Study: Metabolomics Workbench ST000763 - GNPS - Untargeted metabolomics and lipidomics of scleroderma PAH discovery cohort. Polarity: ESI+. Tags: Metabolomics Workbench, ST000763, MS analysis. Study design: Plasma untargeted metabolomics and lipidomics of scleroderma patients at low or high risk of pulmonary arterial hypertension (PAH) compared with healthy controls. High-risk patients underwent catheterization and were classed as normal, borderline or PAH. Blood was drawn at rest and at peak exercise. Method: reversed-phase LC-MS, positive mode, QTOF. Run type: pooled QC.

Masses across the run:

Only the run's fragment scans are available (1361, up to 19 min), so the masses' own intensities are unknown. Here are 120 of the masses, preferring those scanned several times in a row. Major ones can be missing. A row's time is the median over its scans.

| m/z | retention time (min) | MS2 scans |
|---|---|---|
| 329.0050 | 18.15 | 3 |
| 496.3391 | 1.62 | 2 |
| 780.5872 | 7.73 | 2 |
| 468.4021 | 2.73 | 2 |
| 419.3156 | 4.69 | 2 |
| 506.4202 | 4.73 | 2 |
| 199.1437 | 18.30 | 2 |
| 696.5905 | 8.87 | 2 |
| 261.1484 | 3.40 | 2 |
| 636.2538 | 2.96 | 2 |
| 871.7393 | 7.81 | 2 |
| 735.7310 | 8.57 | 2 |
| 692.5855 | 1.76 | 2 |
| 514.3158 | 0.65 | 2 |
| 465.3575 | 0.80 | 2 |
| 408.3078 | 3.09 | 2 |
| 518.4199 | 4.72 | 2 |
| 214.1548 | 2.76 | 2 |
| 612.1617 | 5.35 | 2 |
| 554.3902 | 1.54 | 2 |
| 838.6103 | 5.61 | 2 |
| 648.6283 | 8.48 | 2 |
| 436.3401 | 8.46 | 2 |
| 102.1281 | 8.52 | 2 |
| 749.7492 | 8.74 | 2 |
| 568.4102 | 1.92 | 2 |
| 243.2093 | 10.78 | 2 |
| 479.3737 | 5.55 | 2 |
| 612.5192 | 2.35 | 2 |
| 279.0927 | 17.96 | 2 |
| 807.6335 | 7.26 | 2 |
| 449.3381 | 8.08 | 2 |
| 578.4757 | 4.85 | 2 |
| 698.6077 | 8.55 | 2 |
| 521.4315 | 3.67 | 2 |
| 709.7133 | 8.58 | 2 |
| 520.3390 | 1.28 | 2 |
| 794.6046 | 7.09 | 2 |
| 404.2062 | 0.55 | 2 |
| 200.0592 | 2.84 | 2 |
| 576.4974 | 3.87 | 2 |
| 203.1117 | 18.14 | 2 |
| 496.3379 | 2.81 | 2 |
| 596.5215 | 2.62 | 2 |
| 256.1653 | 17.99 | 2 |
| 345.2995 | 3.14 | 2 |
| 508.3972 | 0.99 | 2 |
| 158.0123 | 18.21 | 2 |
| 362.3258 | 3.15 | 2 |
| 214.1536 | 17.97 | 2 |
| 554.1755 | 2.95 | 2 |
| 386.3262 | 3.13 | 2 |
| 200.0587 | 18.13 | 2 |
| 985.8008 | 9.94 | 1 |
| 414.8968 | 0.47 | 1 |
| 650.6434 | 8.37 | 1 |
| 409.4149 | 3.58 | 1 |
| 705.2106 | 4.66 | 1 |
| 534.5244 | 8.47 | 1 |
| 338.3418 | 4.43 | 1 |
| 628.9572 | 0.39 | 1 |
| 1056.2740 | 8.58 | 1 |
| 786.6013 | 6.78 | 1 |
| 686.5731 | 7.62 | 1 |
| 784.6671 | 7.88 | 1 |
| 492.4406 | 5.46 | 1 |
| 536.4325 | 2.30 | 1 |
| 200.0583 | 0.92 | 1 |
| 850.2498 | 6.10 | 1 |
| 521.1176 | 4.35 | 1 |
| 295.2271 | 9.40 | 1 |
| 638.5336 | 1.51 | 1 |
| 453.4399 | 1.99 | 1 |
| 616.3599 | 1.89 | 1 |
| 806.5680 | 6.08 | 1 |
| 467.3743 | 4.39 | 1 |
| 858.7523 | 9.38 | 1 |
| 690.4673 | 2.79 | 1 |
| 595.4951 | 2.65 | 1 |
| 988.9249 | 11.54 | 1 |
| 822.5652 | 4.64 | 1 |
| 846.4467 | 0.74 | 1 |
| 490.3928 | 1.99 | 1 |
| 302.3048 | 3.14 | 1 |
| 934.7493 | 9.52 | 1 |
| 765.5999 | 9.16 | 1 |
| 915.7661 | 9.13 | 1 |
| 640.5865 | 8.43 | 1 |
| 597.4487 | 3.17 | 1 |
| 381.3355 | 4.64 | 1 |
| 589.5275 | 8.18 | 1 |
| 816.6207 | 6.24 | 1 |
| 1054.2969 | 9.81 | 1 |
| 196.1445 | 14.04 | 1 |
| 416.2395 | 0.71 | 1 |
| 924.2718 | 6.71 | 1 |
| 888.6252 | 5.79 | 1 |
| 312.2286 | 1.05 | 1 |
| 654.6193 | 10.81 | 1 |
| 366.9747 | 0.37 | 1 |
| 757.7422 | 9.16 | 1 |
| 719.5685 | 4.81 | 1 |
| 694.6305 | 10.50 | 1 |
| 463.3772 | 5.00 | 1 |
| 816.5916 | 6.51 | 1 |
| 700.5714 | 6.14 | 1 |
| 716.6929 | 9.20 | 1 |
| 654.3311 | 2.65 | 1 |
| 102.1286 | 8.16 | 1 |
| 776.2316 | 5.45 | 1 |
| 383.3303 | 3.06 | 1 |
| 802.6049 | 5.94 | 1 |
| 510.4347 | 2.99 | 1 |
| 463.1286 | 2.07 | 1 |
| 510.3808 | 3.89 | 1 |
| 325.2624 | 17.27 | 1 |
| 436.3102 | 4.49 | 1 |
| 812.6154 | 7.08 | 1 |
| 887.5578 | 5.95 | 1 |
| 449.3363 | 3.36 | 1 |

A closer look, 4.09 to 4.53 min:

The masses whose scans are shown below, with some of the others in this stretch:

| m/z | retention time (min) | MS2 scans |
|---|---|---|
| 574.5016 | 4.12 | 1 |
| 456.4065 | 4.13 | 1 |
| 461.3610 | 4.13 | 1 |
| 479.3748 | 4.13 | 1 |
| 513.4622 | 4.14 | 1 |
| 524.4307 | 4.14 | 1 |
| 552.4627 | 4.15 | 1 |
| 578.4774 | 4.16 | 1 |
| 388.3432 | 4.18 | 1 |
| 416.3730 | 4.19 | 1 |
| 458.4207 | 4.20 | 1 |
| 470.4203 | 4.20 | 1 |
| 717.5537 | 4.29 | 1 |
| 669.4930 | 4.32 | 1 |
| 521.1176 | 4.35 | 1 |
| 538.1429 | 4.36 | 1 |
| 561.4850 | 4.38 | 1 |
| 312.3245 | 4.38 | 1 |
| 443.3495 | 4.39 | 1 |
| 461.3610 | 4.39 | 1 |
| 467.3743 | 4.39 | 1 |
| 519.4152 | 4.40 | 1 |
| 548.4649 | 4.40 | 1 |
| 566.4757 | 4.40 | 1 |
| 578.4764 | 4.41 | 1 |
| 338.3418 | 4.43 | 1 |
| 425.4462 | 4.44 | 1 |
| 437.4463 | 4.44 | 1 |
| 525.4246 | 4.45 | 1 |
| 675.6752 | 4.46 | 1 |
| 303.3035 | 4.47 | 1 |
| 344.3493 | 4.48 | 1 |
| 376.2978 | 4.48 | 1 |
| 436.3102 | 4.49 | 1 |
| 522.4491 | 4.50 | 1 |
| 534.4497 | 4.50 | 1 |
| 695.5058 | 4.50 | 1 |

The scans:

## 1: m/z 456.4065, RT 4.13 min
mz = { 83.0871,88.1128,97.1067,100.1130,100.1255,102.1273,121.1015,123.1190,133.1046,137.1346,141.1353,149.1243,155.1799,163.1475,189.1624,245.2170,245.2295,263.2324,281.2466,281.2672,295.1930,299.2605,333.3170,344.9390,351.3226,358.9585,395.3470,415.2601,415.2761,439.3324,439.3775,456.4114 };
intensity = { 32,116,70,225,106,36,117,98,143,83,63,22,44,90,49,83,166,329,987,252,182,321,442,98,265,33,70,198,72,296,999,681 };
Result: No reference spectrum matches. Tentative formulas, best first: C27H54NO4+ 0.50. Fragments with one fitting formula: 163.1475 C12H19+, 121.1015 C9H13+, 100.1130 C6H14N+, 88.1128 C5H14N+.

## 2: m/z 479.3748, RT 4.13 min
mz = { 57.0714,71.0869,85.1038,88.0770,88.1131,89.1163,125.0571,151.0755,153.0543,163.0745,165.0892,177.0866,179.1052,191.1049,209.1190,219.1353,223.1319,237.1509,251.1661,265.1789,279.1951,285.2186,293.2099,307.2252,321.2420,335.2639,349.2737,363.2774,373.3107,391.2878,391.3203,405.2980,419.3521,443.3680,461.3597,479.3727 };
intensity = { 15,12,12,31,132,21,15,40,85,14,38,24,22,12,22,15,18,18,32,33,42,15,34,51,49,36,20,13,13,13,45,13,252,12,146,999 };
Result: Tentative composition C29H51O5+. May be an in-source fragment. (p = 0.61).
Peak formulas, by exact mass:
- 151.0755 C9H11O2+
- 153.0543 C8H9O3+
- 163.0745 C10H11O2+
- 223.1319 C13H19O3+
- 265.1789 C16H25O3+
- 279.1951 C17H27O3+
- 293.2099 C18H29O3+
- 307.2252 C19H31O3+
- 321.2420 C20H33O3+
- 349.2737 C22H37O3+
- 373.3107 C25H41O2+
- 391.3203 C25H43O3+
- 405.2980 C25H41O4+
- 419.3521 C27H47O3+
- 461.3597 C29H49O4+
- 479.3727 precursor

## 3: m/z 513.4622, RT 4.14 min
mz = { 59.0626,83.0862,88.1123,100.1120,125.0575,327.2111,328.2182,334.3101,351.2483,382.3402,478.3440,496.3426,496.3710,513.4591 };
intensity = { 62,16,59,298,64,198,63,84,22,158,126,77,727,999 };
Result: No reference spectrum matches. Formula: undetermined. Fragments with one fitting formula: 100.1120 C6H14N+, 88.1123 C5H14N+.

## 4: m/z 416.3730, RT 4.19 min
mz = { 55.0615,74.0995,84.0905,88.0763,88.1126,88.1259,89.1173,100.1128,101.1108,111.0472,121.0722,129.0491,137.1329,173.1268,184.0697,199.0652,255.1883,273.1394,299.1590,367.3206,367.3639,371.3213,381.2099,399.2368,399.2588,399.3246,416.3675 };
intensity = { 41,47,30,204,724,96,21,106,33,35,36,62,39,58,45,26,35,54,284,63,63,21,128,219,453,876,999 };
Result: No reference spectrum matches. Formula: undetermined. Fragments with one fitting formula: 100.1128 C6H14N+, 88.1126 C5H14N+, 88.0763 C4H10NO+.

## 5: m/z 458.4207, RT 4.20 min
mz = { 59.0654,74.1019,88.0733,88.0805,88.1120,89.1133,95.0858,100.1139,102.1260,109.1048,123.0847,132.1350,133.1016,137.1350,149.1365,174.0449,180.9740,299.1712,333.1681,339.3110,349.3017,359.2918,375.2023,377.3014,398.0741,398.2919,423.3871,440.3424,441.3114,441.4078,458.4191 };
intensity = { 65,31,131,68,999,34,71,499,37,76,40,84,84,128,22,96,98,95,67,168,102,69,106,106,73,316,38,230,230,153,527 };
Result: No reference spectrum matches. Formula: undetermined. Fragments with one fitting formula: 133.1016 C10H13+, 95.0858 C7H11+, 88.1120 C5H14N+.

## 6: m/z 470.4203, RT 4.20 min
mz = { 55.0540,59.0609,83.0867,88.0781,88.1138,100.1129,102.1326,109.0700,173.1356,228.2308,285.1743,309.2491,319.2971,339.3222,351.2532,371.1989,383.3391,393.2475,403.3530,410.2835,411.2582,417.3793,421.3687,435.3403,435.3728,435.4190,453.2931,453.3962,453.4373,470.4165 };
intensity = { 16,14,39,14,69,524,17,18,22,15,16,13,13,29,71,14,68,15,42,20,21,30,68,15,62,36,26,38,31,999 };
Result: Tentative composition C28H56NO4+. (p = 0.87).
Peak formulas, by exact mass:
- 100.1129 C6H14N+
- 421.3687 C27H49O3+
- 453.3962 C28H53O4+
- 470.4165 precursor

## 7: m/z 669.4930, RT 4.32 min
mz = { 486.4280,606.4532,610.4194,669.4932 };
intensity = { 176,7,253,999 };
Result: Probably SM 30:1;O2, C35H71N2O6P, as [M+Na]+. (p = 0.82).
Peak formulas, by exact mass:
- 610.4194 C32H62NNaO6P+
- 669.4932 precursor

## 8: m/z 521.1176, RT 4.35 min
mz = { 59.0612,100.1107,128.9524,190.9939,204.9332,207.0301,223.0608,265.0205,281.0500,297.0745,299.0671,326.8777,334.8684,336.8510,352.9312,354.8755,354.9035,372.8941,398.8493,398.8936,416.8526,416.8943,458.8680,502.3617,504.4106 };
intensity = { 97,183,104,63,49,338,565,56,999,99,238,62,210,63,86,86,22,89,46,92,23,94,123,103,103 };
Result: Likely siloxane background ion. This scan alone may not settle the call. (p = 0.93)

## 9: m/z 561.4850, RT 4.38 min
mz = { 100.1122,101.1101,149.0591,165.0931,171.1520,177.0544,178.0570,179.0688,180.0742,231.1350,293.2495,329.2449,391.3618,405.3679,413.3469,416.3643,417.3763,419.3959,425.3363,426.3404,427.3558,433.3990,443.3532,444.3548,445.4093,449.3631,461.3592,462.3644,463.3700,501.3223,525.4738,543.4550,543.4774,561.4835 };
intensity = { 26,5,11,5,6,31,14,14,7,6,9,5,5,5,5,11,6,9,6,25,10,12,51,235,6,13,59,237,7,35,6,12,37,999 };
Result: Tentative composition C36H65O4+. This ion alone may not settle the call.

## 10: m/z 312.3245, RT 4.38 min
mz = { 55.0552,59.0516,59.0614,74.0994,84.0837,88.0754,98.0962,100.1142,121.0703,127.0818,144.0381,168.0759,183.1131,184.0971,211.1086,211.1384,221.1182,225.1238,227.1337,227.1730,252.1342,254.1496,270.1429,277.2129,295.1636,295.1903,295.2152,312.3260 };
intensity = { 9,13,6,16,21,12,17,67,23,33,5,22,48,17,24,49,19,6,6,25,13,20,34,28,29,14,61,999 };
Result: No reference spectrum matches. Formula: undetermined. Fragments with one fitting formula: 98.0962 C6H12N+, 88.0754 C4H10NO+, 59.0614 C2H7N2+, 55.0552 C4H7+.

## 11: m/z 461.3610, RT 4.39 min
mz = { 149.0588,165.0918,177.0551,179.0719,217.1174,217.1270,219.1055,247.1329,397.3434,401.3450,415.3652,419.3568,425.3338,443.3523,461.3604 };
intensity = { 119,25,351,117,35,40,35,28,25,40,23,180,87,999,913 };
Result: C29H49O4+; most likely C29H48O4 as [M+H]+. No structure assigned. This scan alone may not settle the call. (p = 0.78).
Peak formulas, by exact mass:
- 149.0588 C9H9O2+
- 177.0551 C10H9O3+
- 443.3523 C29H47O3+
- 461.3604 precursor
Chance of each structure for C29H48O4 [M+H]+:
- Cc1c(O)c(C)c(C(=O)O)c2c1CCC(C)(CCCC(C)CCCC(C)CCCC(C)C)O2 (0.05)
- Cc1c(C)c2c(c(C(=O)O)c1O)CCC(C)(CCCC(C)CCCC(C)CCCC(C)C)O2 (0.05)
- not listed (0.90)

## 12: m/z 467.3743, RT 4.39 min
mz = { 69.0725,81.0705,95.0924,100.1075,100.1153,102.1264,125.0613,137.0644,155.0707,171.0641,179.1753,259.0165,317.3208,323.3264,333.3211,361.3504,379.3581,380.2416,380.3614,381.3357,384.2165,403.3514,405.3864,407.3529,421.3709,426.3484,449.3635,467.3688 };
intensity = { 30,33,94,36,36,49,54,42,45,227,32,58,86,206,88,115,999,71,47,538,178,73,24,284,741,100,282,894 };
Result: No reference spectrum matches. Formula: undetermined. Neutral losses: H2O to 449.3635, CH2O2 to 421.3709, C2H4O2 to 407.3529.

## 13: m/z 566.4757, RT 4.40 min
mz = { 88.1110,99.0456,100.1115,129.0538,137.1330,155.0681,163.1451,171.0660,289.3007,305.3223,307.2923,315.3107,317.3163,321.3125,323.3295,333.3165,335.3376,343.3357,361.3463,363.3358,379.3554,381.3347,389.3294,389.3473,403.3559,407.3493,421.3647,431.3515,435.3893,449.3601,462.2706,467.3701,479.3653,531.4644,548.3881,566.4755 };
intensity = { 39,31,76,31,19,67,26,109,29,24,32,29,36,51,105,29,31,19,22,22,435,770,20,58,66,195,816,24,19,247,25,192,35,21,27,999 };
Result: Tentative composition C34H64NO5+. (p = 0.56).
Peak formulas, by exact mass:
- 88.1110 C5H14N+
- 100.1115 C6H14N+
- 171.0660 C8H11O4+
- 323.3295 C22H43O+
- 379.3554 C25H47O2+
- 381.3347 C24H45O3+
- 403.3559 C27H47O2+
- 407.3493 C26H47O3+
- 421.3647 C27H49O3+
- 449.3601 C28H49O4+
- 467.3701 C28H51O5+
- 566.4755 precursor

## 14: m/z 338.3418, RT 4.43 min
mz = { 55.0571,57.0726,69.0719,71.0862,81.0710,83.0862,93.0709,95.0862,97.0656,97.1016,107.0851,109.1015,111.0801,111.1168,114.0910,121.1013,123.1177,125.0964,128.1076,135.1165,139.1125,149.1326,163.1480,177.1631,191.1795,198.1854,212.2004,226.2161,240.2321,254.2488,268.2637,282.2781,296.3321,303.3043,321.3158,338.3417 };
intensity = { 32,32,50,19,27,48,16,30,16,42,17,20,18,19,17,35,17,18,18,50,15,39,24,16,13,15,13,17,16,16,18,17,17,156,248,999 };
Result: FA 22:1 amide, C22H43NO, [M+H]+ (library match). Class: fatty acid amide.
Peak formulas, by exact mass:
- 71.0862 C5H11+
- 81.0710 C6H9+
- 83.0862 C6H11+
- 93.0709 C7H9+
- 95.0862 C7H11+
- 97.0656 C6H9O+
- 97.1016 C7H13+
- 107.0851 C8H11+
- 109.1015 C8H13+
- 111.0801 C7H11O+
- 111.1168 C8H15+
- 114.0910 C6H12NO+
- 121.1013 C9H13+
- 123.1177 C9H15+
- 125.0964 C8H13O+
- 128.1076 C7H14NO+
- 135.1165 C10H15+
- 139.1125 C9H15O+
- 149.1326 C11H17+
- 163.1480 C12H19+
- 177.1631 C13H21+
- 198.1854 C12H24NO+
- 212.2004 C13H26NO+
- 226.2161 C14H28NO+
- 240.2321 C15H30NO+
- 254.2488 C16H32NO+
- 268.2637 C17H34NO+
- 303.3043 C22H39+
- 321.3158 C22H41O+
- 338.3417 precursor

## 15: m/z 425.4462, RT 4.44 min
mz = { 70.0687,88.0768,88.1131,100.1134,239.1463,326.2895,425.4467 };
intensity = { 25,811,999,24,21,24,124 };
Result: Tentative composition C27H57N2O+. (p = 0.51).
Peak formulas, by exact mass:
- 88.0768 C4H10NO+
- 88.1131 C5H14N+
- 425.4467 precursor

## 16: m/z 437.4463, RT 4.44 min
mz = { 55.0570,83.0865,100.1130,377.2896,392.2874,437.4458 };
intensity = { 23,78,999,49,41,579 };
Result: C28H57N2O+; most likely C28H56N2O as [M+H]+. No structure assigned. (p = 0.80).
Peak formulas, by exact mass:
- 83.0865 C6H11+
- 100.1130 C6H14N+
- 437.4458 precursor

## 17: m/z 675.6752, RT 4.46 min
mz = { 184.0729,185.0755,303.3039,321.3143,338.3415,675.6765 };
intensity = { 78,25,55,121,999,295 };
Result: Elutes with scan 14, and the two masses fit one molecule, C22H43NO, as [M+H]+ there and [2M+H]+ here. That would make the ion C44H87N2O2+.
Peak formulas, by exact mass:
- 303.3039 C22H39+
- 321.3143 C22H41O+
- 338.3415 C22H44NO+
- 675.6765 precursor

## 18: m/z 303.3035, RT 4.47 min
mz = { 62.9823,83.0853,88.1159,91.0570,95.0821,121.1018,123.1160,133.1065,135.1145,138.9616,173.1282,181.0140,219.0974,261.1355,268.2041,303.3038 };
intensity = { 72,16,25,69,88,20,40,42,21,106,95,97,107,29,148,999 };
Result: Tentative composition C22H39+. This ion alone may not settle the call.

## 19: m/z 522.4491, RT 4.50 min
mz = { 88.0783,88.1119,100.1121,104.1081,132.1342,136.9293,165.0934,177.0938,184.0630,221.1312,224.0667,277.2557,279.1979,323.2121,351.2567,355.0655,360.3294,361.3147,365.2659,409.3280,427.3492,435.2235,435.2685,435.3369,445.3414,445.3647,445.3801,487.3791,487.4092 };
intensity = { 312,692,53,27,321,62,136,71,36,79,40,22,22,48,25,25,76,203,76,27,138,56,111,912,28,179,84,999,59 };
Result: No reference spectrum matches. Formula: undetermined. Fragments with one fitting formula: 100.1121 C6H14N+, 88.1119 C5H14N+.

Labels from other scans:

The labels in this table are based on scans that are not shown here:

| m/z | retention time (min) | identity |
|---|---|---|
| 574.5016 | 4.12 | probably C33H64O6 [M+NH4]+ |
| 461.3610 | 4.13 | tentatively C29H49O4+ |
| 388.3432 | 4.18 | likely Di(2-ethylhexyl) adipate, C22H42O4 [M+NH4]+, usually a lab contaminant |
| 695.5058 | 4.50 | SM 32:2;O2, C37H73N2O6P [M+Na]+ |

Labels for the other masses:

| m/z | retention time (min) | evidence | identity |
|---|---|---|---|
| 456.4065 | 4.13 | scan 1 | unassigned |
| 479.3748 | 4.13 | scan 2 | tentatively C29H51O5+ |
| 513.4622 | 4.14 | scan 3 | unassigned |
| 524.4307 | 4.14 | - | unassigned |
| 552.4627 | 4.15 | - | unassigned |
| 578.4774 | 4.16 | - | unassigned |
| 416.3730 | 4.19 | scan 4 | unassigned |
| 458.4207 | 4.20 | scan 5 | unassigned |
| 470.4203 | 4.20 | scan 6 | tentatively C28H56NO4+ |
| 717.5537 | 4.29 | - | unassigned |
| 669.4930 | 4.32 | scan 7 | likely SM 30:1;O2, C35H71N2O6P [M+Na]+ |
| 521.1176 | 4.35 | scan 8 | probably a siloxane background ion |
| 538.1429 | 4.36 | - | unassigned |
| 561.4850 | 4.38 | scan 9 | tentatively C36H65O4+ |
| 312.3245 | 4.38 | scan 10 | unassigned |
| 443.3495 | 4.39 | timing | probably [M+H-H2O]+ of the molecule that gives 461.3610 (C29H48O4) |
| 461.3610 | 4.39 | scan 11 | probably C29H48O4 [M+H]+ |
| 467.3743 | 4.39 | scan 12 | unassigned |
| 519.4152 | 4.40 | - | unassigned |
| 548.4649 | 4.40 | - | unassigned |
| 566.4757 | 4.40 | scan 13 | tentatively C34H64NO5+ |
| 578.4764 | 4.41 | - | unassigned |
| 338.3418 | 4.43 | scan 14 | putatively FA 22:1 amide, C22H43NO [M+H]+, usually a lab contaminant |
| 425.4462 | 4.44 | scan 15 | tentatively C27H57N2O+ |
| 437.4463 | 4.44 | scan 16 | probably C28H56N2O [M+H]+ |
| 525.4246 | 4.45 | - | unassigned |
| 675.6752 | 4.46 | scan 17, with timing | probably [2M+H]+ of the molecule that gives 338.3418 (putatively FA 22:1 amide), usually a lab contaminant |
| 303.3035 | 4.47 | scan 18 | tentatively C22H39+ |
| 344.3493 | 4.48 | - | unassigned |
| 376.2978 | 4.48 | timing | probably [M+K]+ of the molecule that gives 338.3418 (putatively FA 22:1 amide), usually a lab contaminant |
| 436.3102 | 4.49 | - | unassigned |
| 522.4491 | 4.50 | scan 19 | unassigned |
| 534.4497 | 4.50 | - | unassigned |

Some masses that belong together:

- At 4.39 min, 2 masses probably come from one molecule, C29H48O4: 461.3610 [M+H]+ and 443.3495 [M+H-H2O]+.
- At 4.43 min, 3 masses probably come from one molecule, putatively FA 22:1 amide (C22H43NO), usually a lab contaminant: 338.3418 [M+H]+, 376.2978 [M+K]+ and 675.6752 [2M+H]+.